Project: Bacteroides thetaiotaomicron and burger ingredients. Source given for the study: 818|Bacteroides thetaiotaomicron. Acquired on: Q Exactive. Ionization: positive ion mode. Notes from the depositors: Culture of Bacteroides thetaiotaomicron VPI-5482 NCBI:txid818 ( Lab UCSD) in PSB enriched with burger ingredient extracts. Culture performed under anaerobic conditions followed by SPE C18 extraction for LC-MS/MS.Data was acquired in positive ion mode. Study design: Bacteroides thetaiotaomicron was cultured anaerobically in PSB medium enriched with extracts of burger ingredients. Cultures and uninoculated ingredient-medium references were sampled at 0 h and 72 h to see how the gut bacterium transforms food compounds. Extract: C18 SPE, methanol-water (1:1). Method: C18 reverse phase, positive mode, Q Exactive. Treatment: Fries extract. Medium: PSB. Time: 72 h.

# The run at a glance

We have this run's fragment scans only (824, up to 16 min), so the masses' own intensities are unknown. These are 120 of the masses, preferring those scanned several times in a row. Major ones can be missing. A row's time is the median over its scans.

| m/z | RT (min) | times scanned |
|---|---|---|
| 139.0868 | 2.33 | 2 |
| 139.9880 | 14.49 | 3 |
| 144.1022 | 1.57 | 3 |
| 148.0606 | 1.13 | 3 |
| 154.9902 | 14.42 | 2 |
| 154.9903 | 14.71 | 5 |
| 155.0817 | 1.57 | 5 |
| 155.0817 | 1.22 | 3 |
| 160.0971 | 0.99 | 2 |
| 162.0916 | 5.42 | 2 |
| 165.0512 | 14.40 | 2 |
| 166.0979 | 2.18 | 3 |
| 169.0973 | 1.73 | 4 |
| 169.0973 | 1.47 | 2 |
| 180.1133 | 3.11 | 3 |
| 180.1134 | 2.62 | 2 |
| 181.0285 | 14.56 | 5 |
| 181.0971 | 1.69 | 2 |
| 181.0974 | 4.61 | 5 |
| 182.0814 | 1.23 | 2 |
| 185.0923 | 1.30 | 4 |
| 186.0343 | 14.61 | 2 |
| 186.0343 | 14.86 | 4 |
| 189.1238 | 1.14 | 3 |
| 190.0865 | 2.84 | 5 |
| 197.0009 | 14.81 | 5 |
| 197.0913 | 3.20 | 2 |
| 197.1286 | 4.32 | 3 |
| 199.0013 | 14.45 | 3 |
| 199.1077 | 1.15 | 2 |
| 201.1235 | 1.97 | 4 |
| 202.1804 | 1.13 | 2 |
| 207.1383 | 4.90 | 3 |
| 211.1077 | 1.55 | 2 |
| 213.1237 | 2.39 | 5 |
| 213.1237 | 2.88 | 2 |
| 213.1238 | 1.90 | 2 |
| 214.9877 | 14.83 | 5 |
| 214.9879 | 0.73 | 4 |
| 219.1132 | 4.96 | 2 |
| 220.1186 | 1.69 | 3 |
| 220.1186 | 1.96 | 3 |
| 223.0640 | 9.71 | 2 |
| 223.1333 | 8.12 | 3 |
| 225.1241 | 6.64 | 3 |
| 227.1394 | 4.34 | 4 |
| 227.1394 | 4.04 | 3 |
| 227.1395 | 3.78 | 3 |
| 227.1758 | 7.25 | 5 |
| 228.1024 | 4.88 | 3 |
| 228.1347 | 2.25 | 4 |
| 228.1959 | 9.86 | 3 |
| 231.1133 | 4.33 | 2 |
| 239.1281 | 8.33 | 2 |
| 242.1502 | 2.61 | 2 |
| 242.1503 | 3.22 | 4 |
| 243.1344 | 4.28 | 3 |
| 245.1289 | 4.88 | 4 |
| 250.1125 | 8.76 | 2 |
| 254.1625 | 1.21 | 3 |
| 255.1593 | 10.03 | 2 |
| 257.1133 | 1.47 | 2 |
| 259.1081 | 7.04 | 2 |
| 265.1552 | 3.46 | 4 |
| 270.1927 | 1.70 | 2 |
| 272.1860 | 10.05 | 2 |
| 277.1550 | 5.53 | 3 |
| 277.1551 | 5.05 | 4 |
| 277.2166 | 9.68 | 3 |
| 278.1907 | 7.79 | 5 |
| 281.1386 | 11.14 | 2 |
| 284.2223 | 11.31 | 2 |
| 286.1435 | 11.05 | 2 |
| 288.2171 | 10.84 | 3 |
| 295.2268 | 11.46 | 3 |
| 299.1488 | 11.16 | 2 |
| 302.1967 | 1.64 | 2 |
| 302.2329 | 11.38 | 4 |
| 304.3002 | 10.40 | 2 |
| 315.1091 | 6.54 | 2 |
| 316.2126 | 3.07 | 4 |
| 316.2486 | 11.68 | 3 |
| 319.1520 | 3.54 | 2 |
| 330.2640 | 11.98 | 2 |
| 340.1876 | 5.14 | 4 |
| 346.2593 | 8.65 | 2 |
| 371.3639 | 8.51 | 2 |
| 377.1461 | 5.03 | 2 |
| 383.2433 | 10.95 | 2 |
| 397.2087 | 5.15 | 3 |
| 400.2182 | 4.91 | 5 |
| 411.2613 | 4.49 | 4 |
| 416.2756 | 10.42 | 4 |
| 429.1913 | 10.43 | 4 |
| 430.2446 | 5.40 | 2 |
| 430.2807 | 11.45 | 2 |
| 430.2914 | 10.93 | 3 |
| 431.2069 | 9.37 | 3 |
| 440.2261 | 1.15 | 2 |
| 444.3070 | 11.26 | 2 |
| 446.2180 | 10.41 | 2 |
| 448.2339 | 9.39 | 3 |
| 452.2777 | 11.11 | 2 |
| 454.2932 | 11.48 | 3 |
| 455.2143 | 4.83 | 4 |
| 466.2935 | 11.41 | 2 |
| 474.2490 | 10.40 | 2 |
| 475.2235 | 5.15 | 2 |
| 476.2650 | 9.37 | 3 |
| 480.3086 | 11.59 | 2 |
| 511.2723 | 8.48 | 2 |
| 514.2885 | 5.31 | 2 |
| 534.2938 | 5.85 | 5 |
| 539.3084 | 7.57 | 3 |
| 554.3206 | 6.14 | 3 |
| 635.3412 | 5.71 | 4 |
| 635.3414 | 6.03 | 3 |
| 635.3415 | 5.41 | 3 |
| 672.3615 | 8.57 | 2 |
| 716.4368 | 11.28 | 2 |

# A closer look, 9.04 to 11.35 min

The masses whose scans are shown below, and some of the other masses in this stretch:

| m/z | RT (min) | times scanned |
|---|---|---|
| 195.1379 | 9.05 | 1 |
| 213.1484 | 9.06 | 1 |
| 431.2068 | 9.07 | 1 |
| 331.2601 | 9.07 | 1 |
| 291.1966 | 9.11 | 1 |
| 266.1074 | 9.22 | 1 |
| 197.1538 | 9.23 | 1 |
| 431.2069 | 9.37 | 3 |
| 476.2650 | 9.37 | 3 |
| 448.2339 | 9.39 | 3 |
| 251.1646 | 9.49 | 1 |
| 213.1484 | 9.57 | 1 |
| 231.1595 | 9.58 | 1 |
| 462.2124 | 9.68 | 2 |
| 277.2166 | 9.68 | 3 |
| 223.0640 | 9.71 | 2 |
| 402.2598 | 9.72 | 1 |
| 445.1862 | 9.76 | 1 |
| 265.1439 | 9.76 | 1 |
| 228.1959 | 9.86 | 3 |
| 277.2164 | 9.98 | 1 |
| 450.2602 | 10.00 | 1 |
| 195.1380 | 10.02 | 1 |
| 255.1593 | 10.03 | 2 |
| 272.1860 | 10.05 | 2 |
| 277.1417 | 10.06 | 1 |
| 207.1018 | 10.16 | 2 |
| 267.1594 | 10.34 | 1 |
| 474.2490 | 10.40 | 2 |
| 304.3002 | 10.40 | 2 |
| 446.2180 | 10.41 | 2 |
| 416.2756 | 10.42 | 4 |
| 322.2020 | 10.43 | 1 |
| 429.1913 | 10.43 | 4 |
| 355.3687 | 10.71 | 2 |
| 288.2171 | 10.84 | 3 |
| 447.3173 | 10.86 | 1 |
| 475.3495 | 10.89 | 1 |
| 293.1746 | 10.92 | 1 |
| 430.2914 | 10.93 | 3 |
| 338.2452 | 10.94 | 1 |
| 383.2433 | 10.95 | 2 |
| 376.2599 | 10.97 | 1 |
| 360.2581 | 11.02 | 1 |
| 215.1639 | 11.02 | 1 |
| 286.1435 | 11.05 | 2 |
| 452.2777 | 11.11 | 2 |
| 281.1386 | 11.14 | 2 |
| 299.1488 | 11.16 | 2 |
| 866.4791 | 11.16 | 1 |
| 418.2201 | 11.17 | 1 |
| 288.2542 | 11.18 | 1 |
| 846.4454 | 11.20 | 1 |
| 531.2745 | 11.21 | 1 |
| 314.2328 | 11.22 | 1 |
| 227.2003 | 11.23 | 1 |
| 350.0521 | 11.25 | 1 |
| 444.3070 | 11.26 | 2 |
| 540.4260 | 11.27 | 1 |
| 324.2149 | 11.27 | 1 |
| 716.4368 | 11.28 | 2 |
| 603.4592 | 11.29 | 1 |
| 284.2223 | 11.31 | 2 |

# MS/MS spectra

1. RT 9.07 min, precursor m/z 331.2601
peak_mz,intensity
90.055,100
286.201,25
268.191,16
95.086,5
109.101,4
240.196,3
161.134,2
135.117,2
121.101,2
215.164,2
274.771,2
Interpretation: Ion C17H35N2O4+, likely [M+NH4]+ of C17H31NO4; structure open. Estimated probability 0.86. Class: Carboxylic acids and derivatives.
Annotated peaks: 90.055: C3H8NO2+ | 95.086: C7H11+ | 109.101: C8H13+ | 268.191: C15H26NO3+ | 286.201: C15H28NO4+ (loss of C2H7N)

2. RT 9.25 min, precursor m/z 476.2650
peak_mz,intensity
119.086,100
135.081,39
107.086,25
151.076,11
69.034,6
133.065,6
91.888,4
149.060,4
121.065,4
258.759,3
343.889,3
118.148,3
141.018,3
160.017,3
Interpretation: Ion formula probably C26H38NO7+. Estimated probability 0.61.
Annotated peaks: 69.034: C4H5O+ | 107.086: C8H11+ | 119.086: C9H11+ | 133.065: C9H9O+ | 135.081: C9H11O+ | 151.076: C9H11O2+

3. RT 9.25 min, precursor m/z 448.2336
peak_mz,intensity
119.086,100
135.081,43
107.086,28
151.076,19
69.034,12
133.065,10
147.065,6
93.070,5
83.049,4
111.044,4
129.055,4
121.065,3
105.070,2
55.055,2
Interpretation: Ion C24H34NO7+, likely [M+NH4]+ of C24H30O7; structure open. Estimated probability 0.77.
Annotated peaks: 69.034: C4H5O+ | 83.049: C5H7O+ | 93.070: C7H9+ | 107.086: C8H11+ | 119.086: C9H11+ | 133.065: C9H9O+ | 135.081: C9H11O+ | 147.065: C6H11O4+ | 151.076: C9H11O2+

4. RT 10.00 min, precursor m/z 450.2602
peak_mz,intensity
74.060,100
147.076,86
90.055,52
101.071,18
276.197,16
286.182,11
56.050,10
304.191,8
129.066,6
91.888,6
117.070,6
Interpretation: Ranked ion formulas (unconfirmed): C23H36N3O6+, score 0.67. The first would be C23H35N3O6 as [M+H]+. Under C23H36N3O6+: assigned product ions: 304.191 C18H26NO3+, 276.197 C17H26NO2+, 147.076 C5H11N2O3+, 129.066 C5H9N2O2+, 117.070 C9H9+, 101.071 C4H9N2O+, 90.055 C3H8NO2+, 74.060 C3H8NO+, 56.050 C3H6N+. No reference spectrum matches.

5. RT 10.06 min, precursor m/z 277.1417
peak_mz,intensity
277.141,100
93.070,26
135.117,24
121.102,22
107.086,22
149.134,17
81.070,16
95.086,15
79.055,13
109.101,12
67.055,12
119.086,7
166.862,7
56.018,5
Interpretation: Ion C14H22NaO4+, likely [M+Na]+ of C14H22O4; structure open. Estimated probability 0.87.
Annotated peaks: 67.055: C5H7+ | 79.055: C6H7+ (loss of C8H15NaO4) | 81.070: C6H9+ (loss of C8H13NaO4) | 93.070: C7H9+ (loss of C7H13NaO4) | 95.086: C7H11+ (loss of C7H11NaO4) | 107.086: C8H11+ (loss of C6H11NaO4) | 109.101: C8H13+ (loss of C6H9NaO4) | 119.086: C9H11+ (loss of C5H11NaO4) | 121.102: C9H13+ (loss of C5H9NaO4) | 135.117: C10H15+ (loss of C4H7NaO4) | 149.134: C11H17+ (loss of C3H5NaO4) | 277.141: precursor

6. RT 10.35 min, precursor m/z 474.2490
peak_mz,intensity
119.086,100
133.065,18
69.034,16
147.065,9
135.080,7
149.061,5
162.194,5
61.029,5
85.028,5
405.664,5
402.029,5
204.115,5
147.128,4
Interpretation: Ranked ion formulas (unconfirmed): C26H36NO7+, score 0.81. Under C26H36NO7+: peaks explained: 149.061 C9H9O2+, 147.065 C6H11O4+, 135.080 C9H11O+, 133.065 C9H9O+, 119.086 C9H11+, 85.028 C4H5O2+, 69.034 C4H5O+, 61.029 C2H5O2+. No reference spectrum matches.

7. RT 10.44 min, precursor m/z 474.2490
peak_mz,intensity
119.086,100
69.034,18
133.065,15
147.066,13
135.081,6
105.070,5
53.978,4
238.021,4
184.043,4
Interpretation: Low-mass fragments fit 135.081 C9H11O+, 119.086 C9H11+, 69.034 C4H5O+. No confident formula. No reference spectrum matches.

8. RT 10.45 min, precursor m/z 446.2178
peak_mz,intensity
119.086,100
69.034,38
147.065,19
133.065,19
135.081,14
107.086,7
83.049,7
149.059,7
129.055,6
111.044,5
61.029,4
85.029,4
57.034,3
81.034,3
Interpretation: Ion formula probably C24H32NO7+. Another ion of the same compound would help confirm this. Estimated probability 0.88.
Annotated peaks: 69.034: C4H5O+ | 83.049: C5H7O+ | 107.086: C8H11+ | 111.044: C6H7O2+ | 119.086: C9H11+ | 129.055: C6H9O3+ | 133.065: C9H9O+ | 135.081: C9H11O+ | 147.065: C6H11O4+ | 149.059: C9H9O2+

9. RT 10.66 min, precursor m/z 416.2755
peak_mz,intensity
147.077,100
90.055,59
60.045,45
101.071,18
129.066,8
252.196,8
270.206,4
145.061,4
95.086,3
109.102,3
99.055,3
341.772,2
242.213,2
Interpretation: Ranked ion formulas (unconfirmed): C20H38N3O6+, score 0.60. The first would be C20H37N3O6 as [M+H]+. Under C20H38N3O6+: assigned product ions: 270.206 C15H28NO3+, 252.196 C15H26NO2+, 147.077 C5H11N2O3+, 129.066 C5H9N2O2+, 101.071 C4H9N2O+, 90.055 C3H8NO2+, 60.045 C2H6NO+. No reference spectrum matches.

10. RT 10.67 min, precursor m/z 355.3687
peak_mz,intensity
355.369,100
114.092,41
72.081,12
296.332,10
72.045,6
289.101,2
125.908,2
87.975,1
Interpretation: [M+H]+ of C22H46N2O; probably CCCCCCCCCCCCCCCCNCCCCNC(C)=O or a near isomer. Estimated probability 0.81. Class: Carboximidic acids and derivatives.
Annotated peaks: 72.045: C3H6NO+ | 72.081: C4H10N+ | 114.092: C6H12NO+ | 296.332: C20H42N+ (loss of C2H5NO) | 355.369: precursor

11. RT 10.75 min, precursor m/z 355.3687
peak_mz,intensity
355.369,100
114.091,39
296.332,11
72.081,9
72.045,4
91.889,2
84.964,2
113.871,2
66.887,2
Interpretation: [M+H]+ of C22H46N2O; probably CCCCCCCCCCCCCCCCNCCCCNC(C)=O or a near isomer. Estimated probability 0.81. Class: Carboximidic acids and derivatives.
Annotated peaks: 72.045: C3H6NO+ | 72.081: C4H10N+ | 114.091: C6H12NO+ | 296.332: C20H42N+ (loss of C2H5NO) | 355.369: precursor

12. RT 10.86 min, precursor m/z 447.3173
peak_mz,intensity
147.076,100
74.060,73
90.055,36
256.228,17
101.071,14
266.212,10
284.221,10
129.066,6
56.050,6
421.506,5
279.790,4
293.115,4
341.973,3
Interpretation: Ion formula probably C21H43N4O6+. Another ion of the same compound would help confirm this. Estimated probability 0.56.
Annotated peaks: 56.050: C3H6N+ | 74.060: C3H8NO+ | 90.055: C3H8NO2+ | 101.071: C4H9N2O+ | 129.066: C5H9N2O2+ | 147.076: C5H11N2O3+ | 256.228: C15H30NO2+ (loss of C6H13N3O4) | 266.212: C16H28NO2+ (loss of C5H15N3O4)

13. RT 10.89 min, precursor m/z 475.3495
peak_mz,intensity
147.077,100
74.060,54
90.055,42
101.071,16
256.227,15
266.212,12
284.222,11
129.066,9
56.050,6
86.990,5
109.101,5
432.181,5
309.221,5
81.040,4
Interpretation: Ranked ion formulas (unconfirmed): C23H47N4O6+, score 0.64. The first would be C23H46N4O6 as [M+H]+. Under C23H47N4O6+: assigned product ions: 284.222 C16H30NO3+, 266.212 C16H28NO2+, 256.227 C15H30NO2+, 147.077 C5H11N2O3+, 129.066 C5H9N2O2+, 109.101 C8H13+, 101.071 C4H9N2O+, 90.055 C3H8NO2+, 74.060 C3H8NO+, 56.050 C3H6N+. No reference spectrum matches.

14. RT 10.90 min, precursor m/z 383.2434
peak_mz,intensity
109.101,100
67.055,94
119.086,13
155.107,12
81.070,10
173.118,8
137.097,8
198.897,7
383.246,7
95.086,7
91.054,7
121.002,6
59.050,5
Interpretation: Ion C21H35O6+, likely [M+H]+ of C21H34O6; structure open. This scan alone may not settle the call. Estimated probability 0.75.
Annotated peaks: 59.050: C3H7O+ | 67.055: C5H7+ | 81.070: C6H9+ | 91.054: C7H7+ | 95.086: C7H11+ | 109.101: C8H13+ | 119.086: C9H11+ | 137.097: C9H13O+ | 155.107: C9H15O2+ | 173.118: C9H17O3+ | 383.246: precursor

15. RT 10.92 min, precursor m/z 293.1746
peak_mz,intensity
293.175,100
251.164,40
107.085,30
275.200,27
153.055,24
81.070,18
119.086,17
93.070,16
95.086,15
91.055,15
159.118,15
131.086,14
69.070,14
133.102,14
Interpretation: Ion formula probably C17H25O4+. Estimated probability 0.80.
Annotated peaks: 69.070: C5H9+ | 81.070: C6H9+ | 91.055: C7H7+ | 93.070: C7H9+ | 95.086: C7H11+ (loss of C10H14O4) | 107.085: C8H11+ (loss of C9H14O4) | 119.086: C9H11+ (loss of C8H14O4) | 131.086: C10H11+ (loss of C7H14O4) | 133.102: C10H13+ (loss of C7H12O4) | 153.055: C8H9O3+ (loss of C9H16O) | 159.118: C12H15+ (loss of C5H10O4) | 251.164: C15H23O3+ (loss of C2H2O) | 293.175: precursor

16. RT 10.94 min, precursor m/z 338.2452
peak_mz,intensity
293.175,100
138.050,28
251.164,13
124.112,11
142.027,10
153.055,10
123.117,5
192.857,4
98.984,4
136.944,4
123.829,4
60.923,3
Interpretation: Low-mass fragments fit 153.055 C8H9O3+, 124.112 C8H14N+, 123.117 C9H15+. No confident formula. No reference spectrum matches.

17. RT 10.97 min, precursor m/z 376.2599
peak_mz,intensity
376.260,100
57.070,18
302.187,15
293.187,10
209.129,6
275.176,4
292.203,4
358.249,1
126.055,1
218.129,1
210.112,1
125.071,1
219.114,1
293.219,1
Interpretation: Likely CC(C)(C)C(=O)Nc1cc(NC(=O)C(C)(C)C)cc(NC(=O)C(C)(C)C)c1 (C21H33N3O3, [M+H]+). Estimated probability 0.75. Class: Benzene and substituted derivatives.
Candidates for C21H33N3O3 [M+H]+, with the chance of each: CC(C)(C)C(=O)Nc1cc(NC(=O)C(C)(C)C)cc(NC(=O)C(C)(C)C)c1 75% | other 25%
Annotated peaks: 57.070: C4H9+ (*C(C)(C)C) | 125.071: C6H9N2O+ | 126.055: C6H8NO2+ | 209.129: C11H17N2O2+ (loss of C10H17NO) | 210.112: C11H16NO3+ (loss of C10H18N2) | 218.129: C12H16N3O+ (loss of C9H18O2) | 219.114: C12H15N2O2+ (loss of C9H19NO) | 275.176: C16H23N2O2+ (*c1cc(NC(=O)C(C)(C)C)cc(NC(=O)C(C)(C)C)c1) | 292.203: C16H26N3O2+ (*Nc1cc(NC(=O)C(C)(C)C)cc(NC(=O)C(C)(C)C)c1) | 293.187: C16H25N2O3+ (loss of C5H9N) | 302.187: C17H24N3O2+ (loss of C4H10O) | 358.249: C21H32N3O2+ (loss of H2O) | 376.260: precursor

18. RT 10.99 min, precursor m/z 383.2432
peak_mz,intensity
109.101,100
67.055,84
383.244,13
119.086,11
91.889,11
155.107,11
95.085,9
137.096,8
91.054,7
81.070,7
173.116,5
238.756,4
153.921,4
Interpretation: Ion C21H35O6+, likely [M+H]+ of C21H34O6; structure open. This scan alone may not settle the call. Estimated probability 0.75.
Annotated peaks: 67.055: C5H7+ | 81.070: C6H9+ | 91.054: C7H7+ | 95.085: C7H11+ | 109.101: C8H13+ | 119.086: C9H11+ | 137.096: C9H13O+ | 155.107: C9H15O2+ | 173.116: C9H17O3+ | 383.244: precursor

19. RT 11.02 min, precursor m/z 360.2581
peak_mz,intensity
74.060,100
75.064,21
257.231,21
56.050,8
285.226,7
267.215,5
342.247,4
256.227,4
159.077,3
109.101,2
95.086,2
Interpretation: Ranked ion formulas (unconfirmed): C19H38NO3S+, score 0.71. The first would be C19H37NO3S as [M+H]+. Under C19H38NO3S+: assigned ions: 267.215 C17H31S+, 257.231 C16H33S+, 74.060 C3H8NO+, 56.050 C3H6N+. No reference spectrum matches.

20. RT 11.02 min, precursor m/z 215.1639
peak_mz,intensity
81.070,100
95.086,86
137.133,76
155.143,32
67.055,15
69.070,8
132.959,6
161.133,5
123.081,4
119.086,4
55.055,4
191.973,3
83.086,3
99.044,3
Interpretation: Ion C12H23O3+, likely [M+H]+ of C12H22O3; structure open. Estimated probability 0.96.
Annotated peaks: 67.055: C5H7+ (loss of C7H16O3) | 69.070: C5H9+ (loss of C7H14O3) | 81.070: C6H9+ (loss of C6H14O3) | 95.086: C7H11+ (loss of C5H12O3) | 137.133: C10H17+ (loss of C2H6O3) | 155.143: C10H19O+ (loss of C2H4O2) | 161.133: C12H17+ (loss of 3 H2O)

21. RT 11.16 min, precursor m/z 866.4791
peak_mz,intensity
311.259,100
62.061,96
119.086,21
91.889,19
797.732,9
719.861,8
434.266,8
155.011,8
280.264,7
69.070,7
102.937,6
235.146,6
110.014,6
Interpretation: Low-mass fragments fit 119.086 C9H11+, 69.070 C5H9+, 62.061 C2H8NO+. No confident formula. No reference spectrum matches.

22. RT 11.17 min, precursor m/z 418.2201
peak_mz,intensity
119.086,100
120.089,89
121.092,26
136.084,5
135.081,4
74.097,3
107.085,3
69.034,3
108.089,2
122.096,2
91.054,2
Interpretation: Low-mass fragments fit 119.086 C9H11+. Ranked ion formulas (unconfirmed): C19H36N3O3S2+, score 0.16. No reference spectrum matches.

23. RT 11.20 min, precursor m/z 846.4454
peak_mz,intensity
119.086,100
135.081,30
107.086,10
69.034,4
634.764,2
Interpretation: Low-mass fragments fit 135.081 C9H11O+, 119.086 C9H11+, 107.086 C8H11+. No confident formula. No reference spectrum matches.

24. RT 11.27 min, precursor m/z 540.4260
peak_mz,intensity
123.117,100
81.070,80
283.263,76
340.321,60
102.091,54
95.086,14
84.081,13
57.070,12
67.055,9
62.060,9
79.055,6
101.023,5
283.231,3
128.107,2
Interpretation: Ion formula C31H58NO6+; adduct and structure open. Estimated probability 0.99. Class: Fatty Acyls.
Annotated peaks: 57.070: C4H9+ | 62.060: C2H8NO+ | 67.055: C5H7+ | 79.055: C6H7+ | 81.070: C6H9+ | 84.081: C5H10N+ | 95.086: C7H11+ | 101.023: C4H5O3+ | 102.091: C5H12NO+ | 123.117: C9H15+ | 283.263: C18H35O2+ | 340.321: C21H42NO2+

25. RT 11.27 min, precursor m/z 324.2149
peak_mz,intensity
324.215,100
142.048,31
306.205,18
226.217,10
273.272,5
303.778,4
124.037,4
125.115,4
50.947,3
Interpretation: Tentatively Thr-C12:0, CCCCCCCCCCCC(=O)NC(C(=O)O)C(C)O or a related isomer (C16H31NO4, [M+Na]+). Estimated probability 0.67.
Annotated peaks: 124.037: C4H7NNaO2+ | 142.048: C4H9NNaO3+ (loss of C12H22O) | 226.217: C14H28NO+ (loss of C2H3NaO3) | 306.205: C16H29NNaO3+ (loss of H2O) | 324.215: precursor

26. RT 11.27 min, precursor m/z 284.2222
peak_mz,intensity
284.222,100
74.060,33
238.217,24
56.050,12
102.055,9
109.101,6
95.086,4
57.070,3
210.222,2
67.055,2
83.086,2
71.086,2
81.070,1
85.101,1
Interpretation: Ion formula C16H30NO3+; adduct and structure open. Estimated probability 1.00.
Annotated peaks: 56.050: C3H6N+ | 57.070: C4H9+ | 67.055: C5H7+ | 71.086: C5H11+ | 74.060: C3H8NO+ | 81.070: C6H9+ | 83.086: C6H11+ | 95.086: C7H11+ (loss of C9H19NO3) | 102.055: C4H8NO2+ (loss of C12H22O) | 109.101: C8H13+ (loss of C8H17NO3) | 210.222: C14H28N+ (loss of C2H2O3) | 238.217: C15H28NO+ (loss of CH2O2) | 284.222: precursor

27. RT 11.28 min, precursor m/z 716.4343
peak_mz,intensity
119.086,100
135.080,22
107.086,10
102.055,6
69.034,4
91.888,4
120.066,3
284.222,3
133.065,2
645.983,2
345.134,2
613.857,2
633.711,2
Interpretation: Low-mass fragments fit 135.080 C9H11O+, 119.086 C9H11+, 107.086 C8H11+, 102.055 C4H8NO2+. Ranked ion formulas (unconfirmed): C38H63NNaO10+, score 0.29. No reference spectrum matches.

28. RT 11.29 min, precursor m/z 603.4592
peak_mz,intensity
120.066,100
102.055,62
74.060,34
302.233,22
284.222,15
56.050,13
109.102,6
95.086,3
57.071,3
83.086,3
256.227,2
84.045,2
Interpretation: Comes out with scan 25, and together they fit one molecule, C16H31NO4, as [M+Na]+ there and [2M+H]+ here. The ion is then C32H63N2O8+.
Annotated peaks: 56.050: C3H6N+ | 74.060: C3H8NO+ | 102.055: C4H8NO2+ | 109.102: C8H13+ | 120.066: C4H10NO3+ | 284.222: C16H30NO3+ | 302.233: C16H32NO4+

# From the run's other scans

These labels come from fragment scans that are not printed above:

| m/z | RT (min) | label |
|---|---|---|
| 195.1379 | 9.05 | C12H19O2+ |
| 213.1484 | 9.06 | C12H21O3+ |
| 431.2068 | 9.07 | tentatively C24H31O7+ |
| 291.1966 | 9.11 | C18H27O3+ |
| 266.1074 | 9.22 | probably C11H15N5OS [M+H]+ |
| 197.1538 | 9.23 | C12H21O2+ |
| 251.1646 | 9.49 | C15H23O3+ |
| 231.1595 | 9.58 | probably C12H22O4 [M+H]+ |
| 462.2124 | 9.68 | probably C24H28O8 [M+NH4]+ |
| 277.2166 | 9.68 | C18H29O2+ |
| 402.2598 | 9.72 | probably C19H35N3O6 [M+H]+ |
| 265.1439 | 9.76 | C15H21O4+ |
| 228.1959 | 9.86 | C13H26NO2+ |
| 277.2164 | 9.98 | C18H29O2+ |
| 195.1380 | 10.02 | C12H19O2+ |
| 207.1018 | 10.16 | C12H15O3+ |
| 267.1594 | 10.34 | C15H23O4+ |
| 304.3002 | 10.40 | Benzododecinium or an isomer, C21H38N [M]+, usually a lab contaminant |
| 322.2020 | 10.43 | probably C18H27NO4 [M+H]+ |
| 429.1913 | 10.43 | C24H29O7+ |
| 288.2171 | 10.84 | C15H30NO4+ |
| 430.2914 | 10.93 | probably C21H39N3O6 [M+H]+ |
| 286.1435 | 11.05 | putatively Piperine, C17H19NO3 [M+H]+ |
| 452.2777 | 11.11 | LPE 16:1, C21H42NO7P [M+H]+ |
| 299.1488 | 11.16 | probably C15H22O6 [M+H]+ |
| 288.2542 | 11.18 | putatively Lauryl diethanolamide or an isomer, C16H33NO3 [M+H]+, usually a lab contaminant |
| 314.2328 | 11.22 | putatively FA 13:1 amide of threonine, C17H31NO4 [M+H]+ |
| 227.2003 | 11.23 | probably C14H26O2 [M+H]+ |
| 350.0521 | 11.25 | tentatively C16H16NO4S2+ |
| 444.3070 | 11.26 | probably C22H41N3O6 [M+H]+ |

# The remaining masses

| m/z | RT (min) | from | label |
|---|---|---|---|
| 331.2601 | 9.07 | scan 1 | probably C17H31NO4 [M+NH4]+ |
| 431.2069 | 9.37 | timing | probably [M+H]+ of the molecule that gives 448.2339 (C24H30O7) |
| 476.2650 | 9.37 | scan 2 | tentatively C26H38NO7+ |
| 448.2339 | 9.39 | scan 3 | probably C24H30O7 [M+NH4]+ |
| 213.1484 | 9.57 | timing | probably [M+H-H2O]+ of the molecule that gives 231.1595 (C12H22O4) |
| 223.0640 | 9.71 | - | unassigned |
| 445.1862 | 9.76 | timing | probably [M+H]+ of the molecule that gives 462.2124 (C24H28O8) |
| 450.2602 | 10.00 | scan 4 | unassigned |
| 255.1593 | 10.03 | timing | probably [M+H]+ of the molecule that gives 277.1417 (C14H22O4) |
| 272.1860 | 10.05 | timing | probably [M+NH4]+ of the molecule that gives 277.1417 (C14H22O4) |
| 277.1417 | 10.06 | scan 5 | probably C14H22O4 [M+Na]+ |
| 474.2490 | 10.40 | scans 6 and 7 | unassigned |
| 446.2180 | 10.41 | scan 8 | tentatively C24H32NO7+ |
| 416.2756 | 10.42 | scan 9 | unassigned |
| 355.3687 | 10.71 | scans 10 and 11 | likely CCCCCCCCCCCCCCCCNCCCCNC(C)=O or an isomer, C22H46N2O [M+H]+, usually a lab contaminant |
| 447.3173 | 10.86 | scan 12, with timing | probably [M+NH4]+ of the molecule that gives 430.2914 (C21H39N3O6) |
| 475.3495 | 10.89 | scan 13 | unassigned |
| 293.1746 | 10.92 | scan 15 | tentatively C17H25O4+ |
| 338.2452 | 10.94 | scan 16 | unassigned |
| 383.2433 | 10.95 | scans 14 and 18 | probably C21H34O6 [M+H]+ |
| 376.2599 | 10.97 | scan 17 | likely CC(C)(C)C(=O)Nc1cc(NC(=O)C(C)(C)C)cc(NC(=O)C(C)(C)C)c1, C21H33N3O3 [M+H]+, usually a lab contaminant |
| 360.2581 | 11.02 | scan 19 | unassigned |
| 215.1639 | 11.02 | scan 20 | probably C12H22O3 [M+H]+ |
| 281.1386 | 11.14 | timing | probably [M+H-H2O]+ of the molecule that gives 299.1488 (C15H22O6) |
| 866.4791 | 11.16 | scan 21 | unassigned |
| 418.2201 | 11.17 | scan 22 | unassigned |
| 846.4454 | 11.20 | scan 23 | unassigned |
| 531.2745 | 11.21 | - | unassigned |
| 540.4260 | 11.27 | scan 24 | C31H58NO6+ |
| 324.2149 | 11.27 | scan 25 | tentatively Thr-C12:0 or an isomer, C16H31NO4 [M+Na]+ |
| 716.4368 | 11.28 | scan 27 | unassigned |
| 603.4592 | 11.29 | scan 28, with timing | probably [2M+H]+ of the molecule that gives 324.2149 (tentatively Thr-C12:0 or an isomer) |
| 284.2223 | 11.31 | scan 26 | C16H30NO3+ |

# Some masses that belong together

- At 9.39 min, 2 masses probably come from one molecule, C24H30O7: 448.2339 [M+NH4]+ and 431.2069 [M+H]+.
- At 9.58 min, 2 masses probably come from one molecule, C12H22O4: 231.1595 [M+H]+ and 213.1484 [M+H-H2O]+.
- At 9.68 min, 2 masses probably come from one molecule, C24H28O8: 462.2124 [M+NH4]+ and 445.1862 [M+H]+.
- At 10.06 min, 3 masses probably come from one molecule, C14H22O4: 277.1417 [M+Na]+, 255.1593 [M+H]+ and 272.1860 [M+NH4]+.
- At 10.93 min, 2 masses probably come from one molecule, C21H39N3O6: 430.2914 [M+H]+ and 447.3173 [M+NH4]+.
- At 11.16 min, 2 masses probably come from one molecule, C15H22O6: 299.1488 [M+H]+ and 281.1386 [M+H-H2O]+.
- At 11.27 min, 2 masses probably come from one molecule, tentatively Thr-C12:0 or an isomer (C16H31NO4): 324.2149 [M+Na]+ and 603.4592 [2M+H]+.